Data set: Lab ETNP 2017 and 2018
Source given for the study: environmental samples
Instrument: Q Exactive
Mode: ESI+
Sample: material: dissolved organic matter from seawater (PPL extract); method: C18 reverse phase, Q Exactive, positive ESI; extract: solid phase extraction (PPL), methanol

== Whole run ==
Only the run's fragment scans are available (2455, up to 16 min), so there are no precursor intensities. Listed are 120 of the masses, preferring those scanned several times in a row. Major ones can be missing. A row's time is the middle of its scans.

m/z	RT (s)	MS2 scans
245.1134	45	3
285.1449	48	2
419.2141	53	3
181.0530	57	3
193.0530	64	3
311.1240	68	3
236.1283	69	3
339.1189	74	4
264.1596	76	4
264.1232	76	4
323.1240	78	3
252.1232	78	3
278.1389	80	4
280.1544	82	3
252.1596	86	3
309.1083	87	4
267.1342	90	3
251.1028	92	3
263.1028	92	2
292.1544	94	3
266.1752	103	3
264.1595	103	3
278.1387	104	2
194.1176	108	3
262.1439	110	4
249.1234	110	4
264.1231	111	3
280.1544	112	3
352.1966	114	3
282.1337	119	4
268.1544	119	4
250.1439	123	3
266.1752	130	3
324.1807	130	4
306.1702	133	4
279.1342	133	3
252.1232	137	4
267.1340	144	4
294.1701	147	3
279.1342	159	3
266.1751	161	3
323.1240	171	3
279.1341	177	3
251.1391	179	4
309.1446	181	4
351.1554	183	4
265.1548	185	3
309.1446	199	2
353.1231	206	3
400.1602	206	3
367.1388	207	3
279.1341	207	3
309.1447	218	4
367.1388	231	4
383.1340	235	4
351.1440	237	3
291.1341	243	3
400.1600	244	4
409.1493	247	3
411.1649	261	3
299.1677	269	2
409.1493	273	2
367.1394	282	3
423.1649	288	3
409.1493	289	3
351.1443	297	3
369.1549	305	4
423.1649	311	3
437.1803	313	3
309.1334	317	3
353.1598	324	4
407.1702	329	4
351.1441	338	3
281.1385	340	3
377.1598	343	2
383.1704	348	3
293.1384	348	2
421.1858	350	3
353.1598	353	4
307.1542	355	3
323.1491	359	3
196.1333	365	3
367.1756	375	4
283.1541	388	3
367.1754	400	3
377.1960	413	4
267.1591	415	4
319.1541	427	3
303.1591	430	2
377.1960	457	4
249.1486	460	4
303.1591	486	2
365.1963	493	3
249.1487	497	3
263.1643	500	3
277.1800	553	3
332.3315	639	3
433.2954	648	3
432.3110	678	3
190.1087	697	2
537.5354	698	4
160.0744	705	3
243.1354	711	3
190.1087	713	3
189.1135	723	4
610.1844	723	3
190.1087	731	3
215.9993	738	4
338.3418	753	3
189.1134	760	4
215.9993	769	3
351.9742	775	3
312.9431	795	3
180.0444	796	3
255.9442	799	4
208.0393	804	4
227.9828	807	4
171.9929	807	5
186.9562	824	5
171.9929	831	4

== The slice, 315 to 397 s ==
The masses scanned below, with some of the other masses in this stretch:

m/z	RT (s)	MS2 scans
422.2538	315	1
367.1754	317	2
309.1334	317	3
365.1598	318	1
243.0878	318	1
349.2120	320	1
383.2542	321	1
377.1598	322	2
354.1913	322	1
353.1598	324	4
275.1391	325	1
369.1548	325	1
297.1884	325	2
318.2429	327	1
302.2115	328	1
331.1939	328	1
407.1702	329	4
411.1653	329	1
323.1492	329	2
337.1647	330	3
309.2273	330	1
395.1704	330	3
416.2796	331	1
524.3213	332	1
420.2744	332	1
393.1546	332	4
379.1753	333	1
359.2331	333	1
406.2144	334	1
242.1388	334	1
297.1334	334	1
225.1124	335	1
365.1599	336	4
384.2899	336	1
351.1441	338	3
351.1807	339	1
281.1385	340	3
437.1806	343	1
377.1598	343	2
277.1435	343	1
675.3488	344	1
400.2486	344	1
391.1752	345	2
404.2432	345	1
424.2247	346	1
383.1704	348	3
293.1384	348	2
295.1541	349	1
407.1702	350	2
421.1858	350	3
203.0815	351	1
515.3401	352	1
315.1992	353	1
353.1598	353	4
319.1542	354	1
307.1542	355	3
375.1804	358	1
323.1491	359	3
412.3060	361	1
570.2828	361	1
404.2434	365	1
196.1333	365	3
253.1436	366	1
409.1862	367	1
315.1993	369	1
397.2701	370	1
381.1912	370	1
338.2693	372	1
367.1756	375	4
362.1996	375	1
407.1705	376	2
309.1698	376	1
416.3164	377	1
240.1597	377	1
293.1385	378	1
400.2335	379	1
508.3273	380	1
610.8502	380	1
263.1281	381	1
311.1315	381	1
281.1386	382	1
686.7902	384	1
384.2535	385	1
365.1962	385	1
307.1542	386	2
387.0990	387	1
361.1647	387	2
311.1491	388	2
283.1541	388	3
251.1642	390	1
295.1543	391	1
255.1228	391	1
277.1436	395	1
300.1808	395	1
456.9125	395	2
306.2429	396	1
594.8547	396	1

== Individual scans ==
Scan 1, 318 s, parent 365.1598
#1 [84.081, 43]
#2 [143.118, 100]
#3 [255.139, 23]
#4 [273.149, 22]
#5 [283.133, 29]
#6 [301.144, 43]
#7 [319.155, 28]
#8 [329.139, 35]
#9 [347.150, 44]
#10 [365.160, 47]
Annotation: Losses from the precursor: H2O to 347.150, 2 H2O to 329.139, CH2O2 to 319.155, CH2O2 + H2O to 301.144. Fragments with one fitting formula: 143.118 C7H15N2O+, 84.081 C5H10N+. Candidate ion formulas, none certain: C16H27N2NaO4P+ 0.32.

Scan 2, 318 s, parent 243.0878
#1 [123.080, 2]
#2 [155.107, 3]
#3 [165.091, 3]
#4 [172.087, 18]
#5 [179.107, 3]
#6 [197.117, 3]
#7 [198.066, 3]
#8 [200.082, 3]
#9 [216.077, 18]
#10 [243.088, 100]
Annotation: Likely lumichrome, Cc1cc2nc3[nH]c(=O)[nH]c(=O)c3nc2cc1C or a close isomer (C12H10N4O2, [M+H]+). Class: Pteridines and derivatives.
Assigned peaks:
243.088 = C12H11N4O2+ precursor
216.077 = C11H10N3O2+ (loss of HCN)
200.082 = C11H10N3O+ (loss of HNCO)
198.066 = C11H8N3O+ (loss of CH3NO)
172.087 = C10H10N3+ (loss of C2HNO2)

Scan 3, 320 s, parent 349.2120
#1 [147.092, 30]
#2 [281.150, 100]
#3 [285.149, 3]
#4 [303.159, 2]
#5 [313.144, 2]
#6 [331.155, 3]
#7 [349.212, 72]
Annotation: Tentative composition C19H29N2O4+.
Assigned peaks:
349.212 = C19H29N2O4+ precursor
281.150 = C14H21N2O4+ (loss of C5H8)
147.092 = C9H11N2+

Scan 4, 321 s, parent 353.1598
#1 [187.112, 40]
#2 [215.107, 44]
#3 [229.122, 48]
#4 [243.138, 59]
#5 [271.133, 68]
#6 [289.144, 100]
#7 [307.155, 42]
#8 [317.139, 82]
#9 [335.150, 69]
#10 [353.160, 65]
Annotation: Likely formula C18H24O7 ([M+H]+, ion C18H25O7+).
Assigned peaks:
353.160 = C18H25O7+ precursor
317.139 = C18H21O5+ (loss of 2 H2O)
307.155 = C17H23O5+ (loss of CH2O2)
289.144 = C17H21O4+ (loss of CH2O2 + H2O)
271.133 = C17H19O3+
243.138 = C16H19O2+
229.122 = C15H17O2+
215.107 = C14H15O2+
187.112 = C13H15O+

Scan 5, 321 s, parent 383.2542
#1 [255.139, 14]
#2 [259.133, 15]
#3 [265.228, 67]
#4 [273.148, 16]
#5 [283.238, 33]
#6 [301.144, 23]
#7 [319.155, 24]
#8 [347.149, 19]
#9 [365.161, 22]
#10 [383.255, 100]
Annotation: Likely formula C20H34N2O5 ([M+H]+, ion C20H35N2O5+). A better scan would help confirm this.
Assigned peaks:
383.255 = C20H35N2O5+ precursor
283.238 = C16H31N2O2+
273.148 = C17H21O3+
265.228 = C16H29N2O+
255.139 = C17H19O2+

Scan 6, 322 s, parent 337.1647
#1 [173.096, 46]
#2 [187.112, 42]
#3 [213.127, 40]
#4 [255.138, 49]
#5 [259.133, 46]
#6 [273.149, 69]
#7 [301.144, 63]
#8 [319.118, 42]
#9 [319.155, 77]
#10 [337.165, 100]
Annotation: Composition C18H25O6+; not identified further.
Assigned peaks:
337.165 = C18H25O6+ precursor
319.155 = C18H23O5+ (loss of H2O)
301.144 = C18H21O4+ (loss of 2 H2O)
273.149 = C17H21O3+ (loss of CH2O2 + H2O)
259.133 = C16H19O3+ (loss of C2H6O3)
255.138 = C17H19O2+
213.127 = C15H17O+
187.112 = C13H15O+
173.096 = C12H13O+

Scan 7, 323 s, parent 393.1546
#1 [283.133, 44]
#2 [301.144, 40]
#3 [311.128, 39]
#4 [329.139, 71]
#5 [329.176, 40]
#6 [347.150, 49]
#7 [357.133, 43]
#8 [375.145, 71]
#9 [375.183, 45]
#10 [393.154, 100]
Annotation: Likely formula C20H24O8 ([M+H]+, ion C20H25O8+).
Assigned peaks:
393.154 = C20H25O8+ precursor
375.145 = C20H23O7+ (loss of H2O)
357.133 = C20H21O6+ (loss of 2 H2O)
347.150 = C19H23O6+ (loss of CH2O2)
329.139 = C19H21O5+ (loss of CH2O2 + H2O)
311.128 = C19H19O4+
301.144 = C18H21O4+ (loss of C2H4O4)
283.133 = C18H19O3+

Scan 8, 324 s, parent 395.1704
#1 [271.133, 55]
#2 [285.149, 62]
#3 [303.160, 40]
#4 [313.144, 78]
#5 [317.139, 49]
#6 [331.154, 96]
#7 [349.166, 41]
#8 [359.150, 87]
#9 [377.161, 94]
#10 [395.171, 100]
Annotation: Likely formula C20H26O8 ([M+H]+, ion C20H27O8+). Class: Prenol lipids.
Assigned peaks:
395.171 = C20H27O8+ precursor
377.161 = C20H25O7+ (loss of H2O)
359.150 = C20H23O6+ (loss of 2 H2O)
349.166 = C19H25O6+ (loss of CH2O2)
331.154 = C19H23O5+ (loss of CH2O2 + H2O)
317.139 = C18H21O5+ (loss of C2H6O3)
313.144 = C19H21O4+
303.160 = C18H23O4+ (loss of C2H4O4)
285.149 = C18H21O3+
271.133 = C17H19O3+

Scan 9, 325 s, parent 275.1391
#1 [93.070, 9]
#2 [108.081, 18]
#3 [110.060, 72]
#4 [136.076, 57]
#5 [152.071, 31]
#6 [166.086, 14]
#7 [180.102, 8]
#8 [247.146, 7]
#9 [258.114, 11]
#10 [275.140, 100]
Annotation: Composition C15H19N2O3+; not identified further.
Assigned peaks:
275.140 = C15H19N2O3+ precursor
258.114 = C15H16NO3+ (loss of NH3)
180.102 = C10H14NO2+ (loss of C5H5NO)
166.086 = C9H12NO2+
152.071 = C8H10NO2+
136.076 = C8H10NO+
110.060 = C6H8NO+
108.081 = C7H10N+
93.070 = C7H9+

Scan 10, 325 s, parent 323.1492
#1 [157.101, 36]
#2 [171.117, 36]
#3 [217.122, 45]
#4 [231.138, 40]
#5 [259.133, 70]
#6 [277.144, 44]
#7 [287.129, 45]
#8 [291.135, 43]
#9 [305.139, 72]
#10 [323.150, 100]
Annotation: Composition C17H23O6+; not identified further.
Assigned peaks:
323.150 = C17H23O6+ precursor
305.139 = C17H21O5+ (loss of H2O)
287.129 = C17H19O4+ (loss of 2 H2O)
277.144 = C16H21O4+ (loss of CH2O2)
259.133 = C16H19O3+ (loss of CH2O2 + H2O)
231.138 = C15H19O2+ (loss of C2H4O4)
217.122 = C14H17O2+
171.117 = C13H15+
157.101 = C12H13+

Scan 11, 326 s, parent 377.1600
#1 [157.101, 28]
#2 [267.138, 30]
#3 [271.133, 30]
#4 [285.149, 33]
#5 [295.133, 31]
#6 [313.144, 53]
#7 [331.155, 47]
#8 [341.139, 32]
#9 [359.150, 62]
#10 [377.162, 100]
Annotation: Composition C20H25O7+; not identified further.
Assigned peaks:
377.162 = C20H25O7+ precursor
359.150 = C20H23O6+ (loss of H2O)
341.139 = C20H21O5+ (loss of 2 H2O)
331.155 = C19H23O5+ (loss of CH2O2)
313.144 = C19H21O4+ (loss of CH2O2 + H2O)
295.133 = C19H19O3+
285.149 = C18H21O3+ (loss of C2H4O4)
271.133 = C17H19O3+
267.138 = C18H19O2+
157.101 = C12H13+

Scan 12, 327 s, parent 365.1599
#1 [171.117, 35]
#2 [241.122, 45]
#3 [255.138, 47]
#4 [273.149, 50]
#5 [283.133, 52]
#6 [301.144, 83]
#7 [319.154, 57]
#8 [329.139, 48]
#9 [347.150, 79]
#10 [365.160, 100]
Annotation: Composition C19H25O7+; not identified further.
Assigned peaks:
365.160 = C19H25O7+ precursor
347.150 = C19H23O6+ (loss of H2O)
329.139 = C19H21O5+ (loss of 2 H2O)
319.154 = C18H23O5+ (loss of CH2O2)
301.144 = C18H21O4+ (loss of CH2O2 + H2O)
283.133 = C18H19O3+
273.149 = C17H21O3+ (loss of C2H4O4)
255.138 = C17H19O2+
241.122 = C16H17O2+
171.117 = C13H15+

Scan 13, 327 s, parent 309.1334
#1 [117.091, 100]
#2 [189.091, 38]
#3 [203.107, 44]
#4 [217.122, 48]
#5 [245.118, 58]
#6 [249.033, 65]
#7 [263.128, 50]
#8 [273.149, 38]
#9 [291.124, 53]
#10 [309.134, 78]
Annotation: Likely formula C16H20O6 ([M+H]+, ion C16H21O6+).
Assigned peaks:
309.134 = C16H21O6+ precursor
291.124 = C16H19O5+ (loss of H2O)
263.128 = C15H19O4+ (loss of CH2O2)
245.118 = C15H17O3+ (loss of CH2O2 + H2O)
217.122 = C14H17O2+ (loss of C2H4O4)
203.107 = C13H15O2+
189.091 = C12H13O2+
117.091 = C6H13O2+

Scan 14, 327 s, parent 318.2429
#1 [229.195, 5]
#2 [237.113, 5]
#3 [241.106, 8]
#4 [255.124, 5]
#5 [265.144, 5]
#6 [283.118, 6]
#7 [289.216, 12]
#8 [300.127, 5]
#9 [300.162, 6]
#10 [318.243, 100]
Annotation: Tentative composition C20H32NO2+.
Assigned peaks:
318.243 = C20H32NO2+ precursor
289.216 = C19H29O2+ (loss of CH3N)
229.195 = C17H25+ (loss of C3H7NO2)

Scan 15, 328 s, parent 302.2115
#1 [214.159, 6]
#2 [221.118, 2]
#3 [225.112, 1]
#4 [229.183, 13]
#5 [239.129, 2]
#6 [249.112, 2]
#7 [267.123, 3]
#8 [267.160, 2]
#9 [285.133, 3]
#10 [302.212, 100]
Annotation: Candidate ion formulas, none certain: C19H28NO2+ 0.43.

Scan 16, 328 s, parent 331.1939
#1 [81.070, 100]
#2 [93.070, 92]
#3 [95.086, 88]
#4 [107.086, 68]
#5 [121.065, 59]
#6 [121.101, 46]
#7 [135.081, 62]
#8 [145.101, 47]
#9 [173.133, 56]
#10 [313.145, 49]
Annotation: Fragments with one fitting formula: 173.133 C13H17+, 121.065 C8H9O+, 107.086 C8H11+, 95.086 C7H11+, 93.070 C7H9+, 81.070 C6H9+. Candidate ion formulas, none certain: C17H31O4S+ 0.45; C20H28ClN2+ 0.21.

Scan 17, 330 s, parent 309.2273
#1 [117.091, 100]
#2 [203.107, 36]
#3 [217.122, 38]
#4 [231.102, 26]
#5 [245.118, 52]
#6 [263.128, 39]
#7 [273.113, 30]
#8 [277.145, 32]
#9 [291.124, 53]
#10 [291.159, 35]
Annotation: Likely formula C15H32O6 ([M+H]+, ion C15H33O6+). Much of the strong signal is not assigned to this ion.

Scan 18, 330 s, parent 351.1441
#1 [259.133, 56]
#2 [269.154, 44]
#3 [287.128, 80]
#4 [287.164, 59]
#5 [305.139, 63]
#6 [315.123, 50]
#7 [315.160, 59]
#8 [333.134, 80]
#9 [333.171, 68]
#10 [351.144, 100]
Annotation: Likely formula C18H22O7 ([M+H]+, ion C18H23O7+).
Assigned peaks:
351.144 = C18H23O7+ precursor
333.134 = C18H21O6+ (loss of H2O)
315.123 = C18H19O5+ (loss of 2 H2O)
305.139 = C17H21O5+ (loss of CH2O2)
287.128 = C17H19O4+ (loss of CH2O2 + H2O)
259.133 = C16H19O3+ (loss of C2H4O4)

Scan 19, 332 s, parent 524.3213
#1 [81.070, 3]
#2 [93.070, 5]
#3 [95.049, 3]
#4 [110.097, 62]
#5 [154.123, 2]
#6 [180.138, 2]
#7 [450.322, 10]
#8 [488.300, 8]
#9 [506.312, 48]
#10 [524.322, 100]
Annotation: Composition C28H46NO8+; not identified further.
Assigned peaks:
524.322 = C28H46NO8+ precursor
506.312 = C28H44NO7+ (loss of H2O)
488.300 = C28H42NO6+ (loss of 2 H2O)
450.322 = C26H44NO5+ (loss of C2H2O3)
110.097 = C7H12N+
95.049 = C6H7O+
93.070 = C7H9+
81.070 = C6H9+

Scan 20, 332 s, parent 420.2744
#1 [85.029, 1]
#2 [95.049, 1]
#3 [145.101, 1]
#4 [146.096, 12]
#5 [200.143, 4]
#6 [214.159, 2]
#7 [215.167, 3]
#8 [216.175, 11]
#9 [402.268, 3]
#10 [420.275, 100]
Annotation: Likely formula C24H37NO5 ([M+H]+, ion C24H38NO5+).
Assigned peaks:
420.275 = C24H38NO5+ precursor
216.175 = C15H22N+
215.167 = C15H21N+•
214.159 = C15H20N+
200.143 = C14H18N+
146.096 = C10H12N+
95.049 = C6H7O+
85.029 = C4H5O2+

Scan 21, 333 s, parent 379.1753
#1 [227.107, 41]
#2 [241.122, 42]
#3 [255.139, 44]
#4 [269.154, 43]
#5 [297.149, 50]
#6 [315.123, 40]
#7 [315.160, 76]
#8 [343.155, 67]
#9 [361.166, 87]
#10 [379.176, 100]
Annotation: Likely formula C20H26O7 ([M+H]+, ion C20H27O7+).
Assigned peaks:
379.176 = C20H27O7+ precursor
343.155 = C20H23O5+ (loss of 2 H2O)
315.160 = C19H23O4+ (loss of CH2O2 + H2O)
315.123 = C18H19O5+
297.149 = C19H21O3+
269.154 = C18H21O2+
255.139 = C17H19O2+
241.122 = C16H17O2+
227.107 = C15H15O2+

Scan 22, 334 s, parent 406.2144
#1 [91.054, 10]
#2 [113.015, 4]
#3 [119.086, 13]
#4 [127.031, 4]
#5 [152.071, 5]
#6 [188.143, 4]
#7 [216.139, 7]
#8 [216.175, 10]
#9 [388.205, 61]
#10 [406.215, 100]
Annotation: Likely formula C23H32ClNO3 ([M+H]+, ion C23H33ClNO3+).
Assigned peaks:
406.215 = C23H33ClNO3+ precursor
388.205 = C23H31ClNO2+ (loss of H2O)
216.175 = C15H22N+
216.139 = C14H18NO+
188.143 = C13H18N+
152.071 = C8H10NO2+
127.031 = C7H8Cl+
119.086 = C9H11+
113.015 = C6H6Cl+
91.054 = C7H7+
Possible structures for C23H32ClNO3 [M+H]+ (probability):
halichlorine, CC1C=CC(O)C=C(Cl)CCOC(=O)C2=CCC3CCCC4(CCCC14)N3C2 19%
something else 81%

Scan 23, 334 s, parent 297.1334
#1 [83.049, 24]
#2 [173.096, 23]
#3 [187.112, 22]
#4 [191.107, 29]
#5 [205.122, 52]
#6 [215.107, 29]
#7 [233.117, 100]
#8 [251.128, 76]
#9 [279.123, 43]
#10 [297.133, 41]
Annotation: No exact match. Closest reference: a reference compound, CC1C(=O)OC2C1CCC1(C)C(=O)C(=O)C(O)C(C)C21 ([M+H]+ 281.1384), shifted by +15.9949 (+O). 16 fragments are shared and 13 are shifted. That gives C15H20O6 ([M+H]+). The link is tentative.
Assigned peaks:
297.133 = C15H21O6+ precursor
279.123 = C15H19O5+ (loss of H2O)
251.128 = C14H19O4+ (loss of CH2O2)
233.117 = C14H17O3+ (loss of CH2O2 + H2O)
215.107 = C14H15O2+
205.122 = C13H17O2+ (loss of C2H4O4)
191.107 = C12H15O2+
187.112 = C13H15O+
173.096 = C12H13O+
83.049 = C5H7O+

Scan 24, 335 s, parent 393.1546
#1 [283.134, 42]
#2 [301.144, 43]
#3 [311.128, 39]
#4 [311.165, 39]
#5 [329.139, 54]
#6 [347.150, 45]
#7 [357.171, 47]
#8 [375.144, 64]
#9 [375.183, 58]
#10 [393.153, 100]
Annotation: Likely formula C20H24O8 ([M+H]+, ion C20H25O8+).
Assigned peaks:
393.153 = C20H25O8+ precursor
375.144 = C20H23O7+ (loss of H2O)
347.150 = C19H23O6+ (loss of CH2O2)
329.139 = C19H21O5+ (loss of CH2O2 + H2O)
311.128 = C19H19O4+
301.144 = C18H21O4+ (loss of C2H4O4)
283.134 = C18H19O3+

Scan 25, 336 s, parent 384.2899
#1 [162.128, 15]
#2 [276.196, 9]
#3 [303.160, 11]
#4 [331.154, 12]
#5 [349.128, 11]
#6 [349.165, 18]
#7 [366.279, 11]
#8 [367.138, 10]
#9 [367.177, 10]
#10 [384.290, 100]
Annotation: Tentative composition C25H38NO2+.

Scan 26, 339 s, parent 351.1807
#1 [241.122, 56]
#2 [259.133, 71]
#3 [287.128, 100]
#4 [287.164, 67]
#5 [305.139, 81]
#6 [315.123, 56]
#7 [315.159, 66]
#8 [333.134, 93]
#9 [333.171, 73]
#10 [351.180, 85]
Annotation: Likely formula C19H26O6 ([M+H]+, ion C19H27O6+).
Assigned peaks:
351.180 = C19H27O6+ precursor
333.171 = C19H25O5+ (loss of H2O)
315.159 = C19H23O4+ (loss of 2 H2O)
305.139 = C17H21O5+ (loss of C2H6O)
287.164 = C18H23O3+ (loss of CH2O2 + H2O)
287.128 = C17H19O4+
259.133 = C16H19O3+ (loss of C3H8O3)
241.122 = C16H17O2+

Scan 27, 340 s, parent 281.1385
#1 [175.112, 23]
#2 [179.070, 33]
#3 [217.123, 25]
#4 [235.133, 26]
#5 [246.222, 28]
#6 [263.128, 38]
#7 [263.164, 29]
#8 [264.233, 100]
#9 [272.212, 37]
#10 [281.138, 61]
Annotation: Likely formula C15H20O5 ([M+H]+, ion C15H21O5+).
Assigned peaks:
281.138 = C15H21O5+ precursor
263.128 = C15H19O4+ (loss of H2O)
235.133 = C14H19O3+ (loss of CH2O2)
217.123 = C14H17O2+ (loss of CH2O2 + H2O)
179.070 = C10H11O3+
175.112 = C12H15O+

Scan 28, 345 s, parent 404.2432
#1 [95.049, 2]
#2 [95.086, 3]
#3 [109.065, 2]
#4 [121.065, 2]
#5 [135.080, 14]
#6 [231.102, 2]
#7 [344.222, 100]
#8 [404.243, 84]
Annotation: Likely formula C23H33NO5 ([M+H]+, ion C23H34NO5+).
Assigned peaks:
404.243 = C23H34NO5+ precursor
344.222 = C21H30NO3+ (loss of C2H4O2)

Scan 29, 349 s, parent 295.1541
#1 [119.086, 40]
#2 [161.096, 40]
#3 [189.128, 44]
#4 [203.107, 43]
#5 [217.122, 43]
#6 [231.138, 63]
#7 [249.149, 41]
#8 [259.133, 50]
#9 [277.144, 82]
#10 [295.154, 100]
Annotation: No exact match. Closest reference: parthenolide, C=C1C(=O)OC2C1CCC(C)=CCCC1(C)OC21 ([M+H]+ 249.1485), shifted by +46.0055 (+CH2O2). 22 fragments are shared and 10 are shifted. So [M+H]+ of C16H22O5. The link is tentative.
Assigned peaks:
295.154 = C16H23O5+ precursor
277.144 = C16H21O4+ (loss of H2O)
259.133 = C16H19O3+ (loss of 2 H2O)
249.149 = C15H21O3+ (loss of CH2O2)
231.138 = C15H19O2+ (loss of CH2O2 + H2O)
217.122 = C14H17O2+ (loss of C2H6O3)
203.107 = C13H15O2+ (loss of C3H8O3)
189.128 = C13H17O+
161.096 = C11H13O+
119.086 = C9H11+

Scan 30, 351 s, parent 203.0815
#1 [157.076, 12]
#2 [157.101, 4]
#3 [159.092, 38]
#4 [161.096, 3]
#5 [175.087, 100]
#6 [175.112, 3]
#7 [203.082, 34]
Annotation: Composition C11H11N2O2+; not identified further.
Assigned peaks:
203.082 = C11H11N2O2+ precursor
175.087 = C10H11N2O+ (loss of CO)
159.092 = C10H11N2+ (loss of CO2)
157.076 = C10H9N2+ (loss of CH2O2)

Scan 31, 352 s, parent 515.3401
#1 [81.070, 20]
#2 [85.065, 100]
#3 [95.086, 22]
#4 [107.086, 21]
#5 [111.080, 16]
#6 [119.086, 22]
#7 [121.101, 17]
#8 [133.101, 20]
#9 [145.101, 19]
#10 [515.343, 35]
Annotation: Candidate ion formulas, none certain: C28H51O6S+ 0.54. The first would be C28H50O6S as [M+H]+. If C28H51O6S+: fragments: 119.086 C9H11+, 111.080 C7H11O+, 107.086 C8H11+, 95.086 C7H11+, 85.065 C5H9O+, 81.070 C6H9+.

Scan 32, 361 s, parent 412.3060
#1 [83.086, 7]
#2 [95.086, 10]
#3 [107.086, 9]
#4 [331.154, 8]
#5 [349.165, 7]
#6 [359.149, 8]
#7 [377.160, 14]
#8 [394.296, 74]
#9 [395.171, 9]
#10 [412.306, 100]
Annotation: Likely formula C23H41NO5 ([M+H]+, ion C23H42NO5+).
Assigned peaks:
412.306 = C23H42NO5+ precursor
394.296 = C23H40NO4+ (loss of H2O)
107.086 = C8H11+
95.086 = C7H11+
83.086 = C6H11+

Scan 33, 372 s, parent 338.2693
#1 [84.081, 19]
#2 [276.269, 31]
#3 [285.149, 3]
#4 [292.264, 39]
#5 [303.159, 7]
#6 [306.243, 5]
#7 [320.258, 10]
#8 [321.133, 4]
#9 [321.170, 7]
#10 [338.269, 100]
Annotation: Composition C20H36NO3+; not identified further.
Assigned peaks:
338.269 = C20H36NO3+ precursor
320.258 = C20H34NO2+ (loss of H2O)
306.243 = C19H32NO2+ (loss of CH4O)
292.264 = C19H34NO+ (loss of CH2O2)
276.269 = C19H34N+ (loss of CH2O3)
84.081 = C5H10N+

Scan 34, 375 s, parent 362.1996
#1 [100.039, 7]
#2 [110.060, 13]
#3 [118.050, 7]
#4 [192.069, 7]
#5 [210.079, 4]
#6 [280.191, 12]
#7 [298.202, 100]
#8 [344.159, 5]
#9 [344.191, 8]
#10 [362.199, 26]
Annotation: Ion C17H32NO5S+; neutral C17H31NO5S, RDBE 3; structure open.
Assigned peaks:
362.199 = C17H32NO5S+ precursor
298.202 = C16H28NO4+ (loss of CH4OS)
280.191 = C16H26NO3+
210.079 = C7H16NO4S+
192.069 = C7H14NO3S+
118.050 = C4H8NO3+
110.060 = C6H8NO+
100.039 = C4H6NO2+

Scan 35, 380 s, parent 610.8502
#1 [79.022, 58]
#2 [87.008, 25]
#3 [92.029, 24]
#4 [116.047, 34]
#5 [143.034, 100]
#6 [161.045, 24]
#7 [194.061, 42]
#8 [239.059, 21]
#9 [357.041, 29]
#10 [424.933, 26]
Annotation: Fragments with one fitting formula: 161.045 C6H9O5+, 143.034 C6H7O4+, 87.008 C3H3O3+.

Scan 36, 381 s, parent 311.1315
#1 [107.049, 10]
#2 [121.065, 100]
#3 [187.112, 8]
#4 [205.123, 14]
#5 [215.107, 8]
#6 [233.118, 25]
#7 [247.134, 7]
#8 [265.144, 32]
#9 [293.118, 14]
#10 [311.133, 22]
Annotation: Candidate ion formulas, none certain: C16H23O4S+ 0.88. If C16H23O4S+: peaks explained: 265.144 C15H21O4+, 247.134 C15H19O3+, 233.118 C14H17O3+, 215.107 C14H15O2+, 205.123 C13H17O2+, 187.112 C13H15O+, 121.065 C8H9O+, 107.049 C7H7O+.

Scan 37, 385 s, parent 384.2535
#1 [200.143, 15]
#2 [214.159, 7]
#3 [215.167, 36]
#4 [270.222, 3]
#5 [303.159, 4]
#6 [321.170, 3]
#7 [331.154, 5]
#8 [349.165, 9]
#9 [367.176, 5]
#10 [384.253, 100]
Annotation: Composition C24H34NO3+; not identified further.
Assigned peaks:
384.253 = C24H34NO3+ precursor
270.222 = C19H28N+
215.167 = C15H21N+•
214.159 = C15H20N+
200.143 = C14H18N+

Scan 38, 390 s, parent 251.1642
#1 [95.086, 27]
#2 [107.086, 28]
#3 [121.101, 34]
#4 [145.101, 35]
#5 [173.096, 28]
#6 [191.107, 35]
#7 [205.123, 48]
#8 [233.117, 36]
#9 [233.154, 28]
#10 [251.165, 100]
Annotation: Likely formula C15H22O3 ([M+H]+, ion C15H23O3+).
Assigned peaks:
251.165 = C15H23O3+ precursor
233.154 = C15H21O2+ (loss of H2O)
205.123 = C13H17O2+ (loss of C2H6O)
191.107 = C12H15O2+ (loss of C3H8O)
173.096 = C12H13O+
107.086 = C8H11+
95.086 = C7H11+

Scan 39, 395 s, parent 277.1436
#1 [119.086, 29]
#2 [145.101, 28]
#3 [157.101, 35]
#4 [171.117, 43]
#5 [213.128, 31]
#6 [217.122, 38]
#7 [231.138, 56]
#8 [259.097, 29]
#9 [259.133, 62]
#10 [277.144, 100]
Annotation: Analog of parthenolide (C=C1C(=O)OC2C1CCC(C)=CCCC1(C)OC21); mass difference +27.9949, +CO. 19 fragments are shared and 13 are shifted. Likely C16H20O4, observed as [M+H]+. The scaffold is a hypothesis.
Assigned peaks:
277.144 = C16H21O4+ precursor
259.133 = C16H19O3+ (loss of H2O)
231.138 = C15H19O2+ (loss of CH2O2)
217.122 = C14H17O2+ (loss of C2H4O2)
213.128 = C15H17O+ (loss of CH2O2 + H2O)
171.117 = C13H15+
157.101 = C12H13+
119.086 = C9H11+

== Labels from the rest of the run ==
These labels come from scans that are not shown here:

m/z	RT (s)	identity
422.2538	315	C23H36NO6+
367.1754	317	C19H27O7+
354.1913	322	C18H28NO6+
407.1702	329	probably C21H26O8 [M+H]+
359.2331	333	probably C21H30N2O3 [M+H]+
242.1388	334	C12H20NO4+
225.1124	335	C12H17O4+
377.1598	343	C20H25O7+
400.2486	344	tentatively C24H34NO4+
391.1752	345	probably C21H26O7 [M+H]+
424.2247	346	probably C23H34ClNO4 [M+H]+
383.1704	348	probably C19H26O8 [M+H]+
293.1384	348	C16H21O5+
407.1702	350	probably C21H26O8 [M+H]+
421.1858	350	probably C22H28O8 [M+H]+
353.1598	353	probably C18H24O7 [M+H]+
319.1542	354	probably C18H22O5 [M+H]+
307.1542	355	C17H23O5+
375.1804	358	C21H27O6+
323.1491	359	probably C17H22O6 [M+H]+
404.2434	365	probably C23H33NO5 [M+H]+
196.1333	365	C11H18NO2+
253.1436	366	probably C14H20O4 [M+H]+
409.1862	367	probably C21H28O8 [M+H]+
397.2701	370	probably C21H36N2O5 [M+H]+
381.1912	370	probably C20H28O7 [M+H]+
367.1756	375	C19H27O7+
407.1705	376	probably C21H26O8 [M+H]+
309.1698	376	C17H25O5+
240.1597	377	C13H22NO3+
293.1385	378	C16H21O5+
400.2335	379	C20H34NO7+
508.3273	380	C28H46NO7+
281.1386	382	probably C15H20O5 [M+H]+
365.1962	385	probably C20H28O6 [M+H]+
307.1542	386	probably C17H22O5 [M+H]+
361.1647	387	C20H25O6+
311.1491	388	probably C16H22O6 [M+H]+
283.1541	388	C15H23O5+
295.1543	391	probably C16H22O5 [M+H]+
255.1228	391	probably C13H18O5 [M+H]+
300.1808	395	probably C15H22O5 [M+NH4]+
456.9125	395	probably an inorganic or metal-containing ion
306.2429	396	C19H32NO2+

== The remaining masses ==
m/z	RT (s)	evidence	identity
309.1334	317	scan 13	probably C16H20O6 [M+H]+
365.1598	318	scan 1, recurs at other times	unknown (perhaps background, or a peak's tail)
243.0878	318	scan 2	likely lumichrome or an isomer, C12H10N4O2 [M+H]+
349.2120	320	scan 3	tentatively C19H29N2O4+
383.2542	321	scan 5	probably C20H34N2O5 [M+H]+
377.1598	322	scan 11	C20H25O7+
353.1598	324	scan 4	probably C18H24O7 [M+H]+
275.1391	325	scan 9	C15H19N2O3+
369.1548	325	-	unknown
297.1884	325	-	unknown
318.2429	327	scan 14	tentatively C20H32NO2+
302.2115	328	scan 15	unknown
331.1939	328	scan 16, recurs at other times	unknown (perhaps background, or a peak's tail)
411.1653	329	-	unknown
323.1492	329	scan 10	C17H23O6+
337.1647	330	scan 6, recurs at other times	C18H25O6+ (perhaps background, or a peak's tail)
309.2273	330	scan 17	probably C15H32O6 [M+H]+ (the spectrum may be mixed)
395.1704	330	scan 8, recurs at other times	probably C20H26O8 [M+H]+ (perhaps background, or a peak's tail)
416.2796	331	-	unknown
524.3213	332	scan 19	C28H46NO8+
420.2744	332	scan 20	probably C24H37NO5 [M+H]+
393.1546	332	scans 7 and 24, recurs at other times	probably C20H24O8 [M+H]+ (perhaps background, or a peak's tail)
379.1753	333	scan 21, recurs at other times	probably C20H26O7 [M+H]+ (perhaps background, or a peak's tail)
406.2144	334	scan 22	probably C23H32ClNO3 [M+H]+
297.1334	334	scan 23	probably C15H20O6 [M+H]+
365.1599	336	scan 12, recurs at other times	C19H25O7+ (perhaps background, or a peak's tail)
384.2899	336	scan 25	tentatively C25H38NO2+
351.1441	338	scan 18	probably C18H22O7 [M+H]+
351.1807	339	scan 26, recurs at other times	probably C19H26O6 [M+H]+ (perhaps background, or a peak's tail)
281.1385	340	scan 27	probably C15H20O5 [M+H]+
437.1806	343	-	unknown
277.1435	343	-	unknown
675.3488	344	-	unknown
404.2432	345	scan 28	probably C23H33NO5 [M+H]+
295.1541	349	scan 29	probably C16H22O5 [M+H]+
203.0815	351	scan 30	C11H11N2O2+
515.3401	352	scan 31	unknown
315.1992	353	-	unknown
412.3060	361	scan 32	probably C23H41NO5 [M+H]+
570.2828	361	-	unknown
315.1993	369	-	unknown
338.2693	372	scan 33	C20H36NO3+
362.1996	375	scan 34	C17H32NO5S+
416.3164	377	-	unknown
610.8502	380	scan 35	unknown
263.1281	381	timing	probably [M+H-H2O]+ of the molecule that gives 281.1386 (C15H20O5)
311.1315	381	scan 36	unknown
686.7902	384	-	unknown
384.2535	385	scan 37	C24H34NO3+
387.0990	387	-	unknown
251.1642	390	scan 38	probably C15H22O3 [M+H]+
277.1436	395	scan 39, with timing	probably [M+H-H2O]+ of the molecule that gives 295.1543 (C16H22O5)
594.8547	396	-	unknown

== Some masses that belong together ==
- At 382 s, 2 masses probably come from one molecule, C15H20O5: 281.1386 [M+H]+ and 263.1281 [M+H-H2O]+.
- At 391 s, 2 masses probably come from one molecule, C16H22O5: 295.1543 [M+H]+ and 277.1436 [M+H-H2O]+.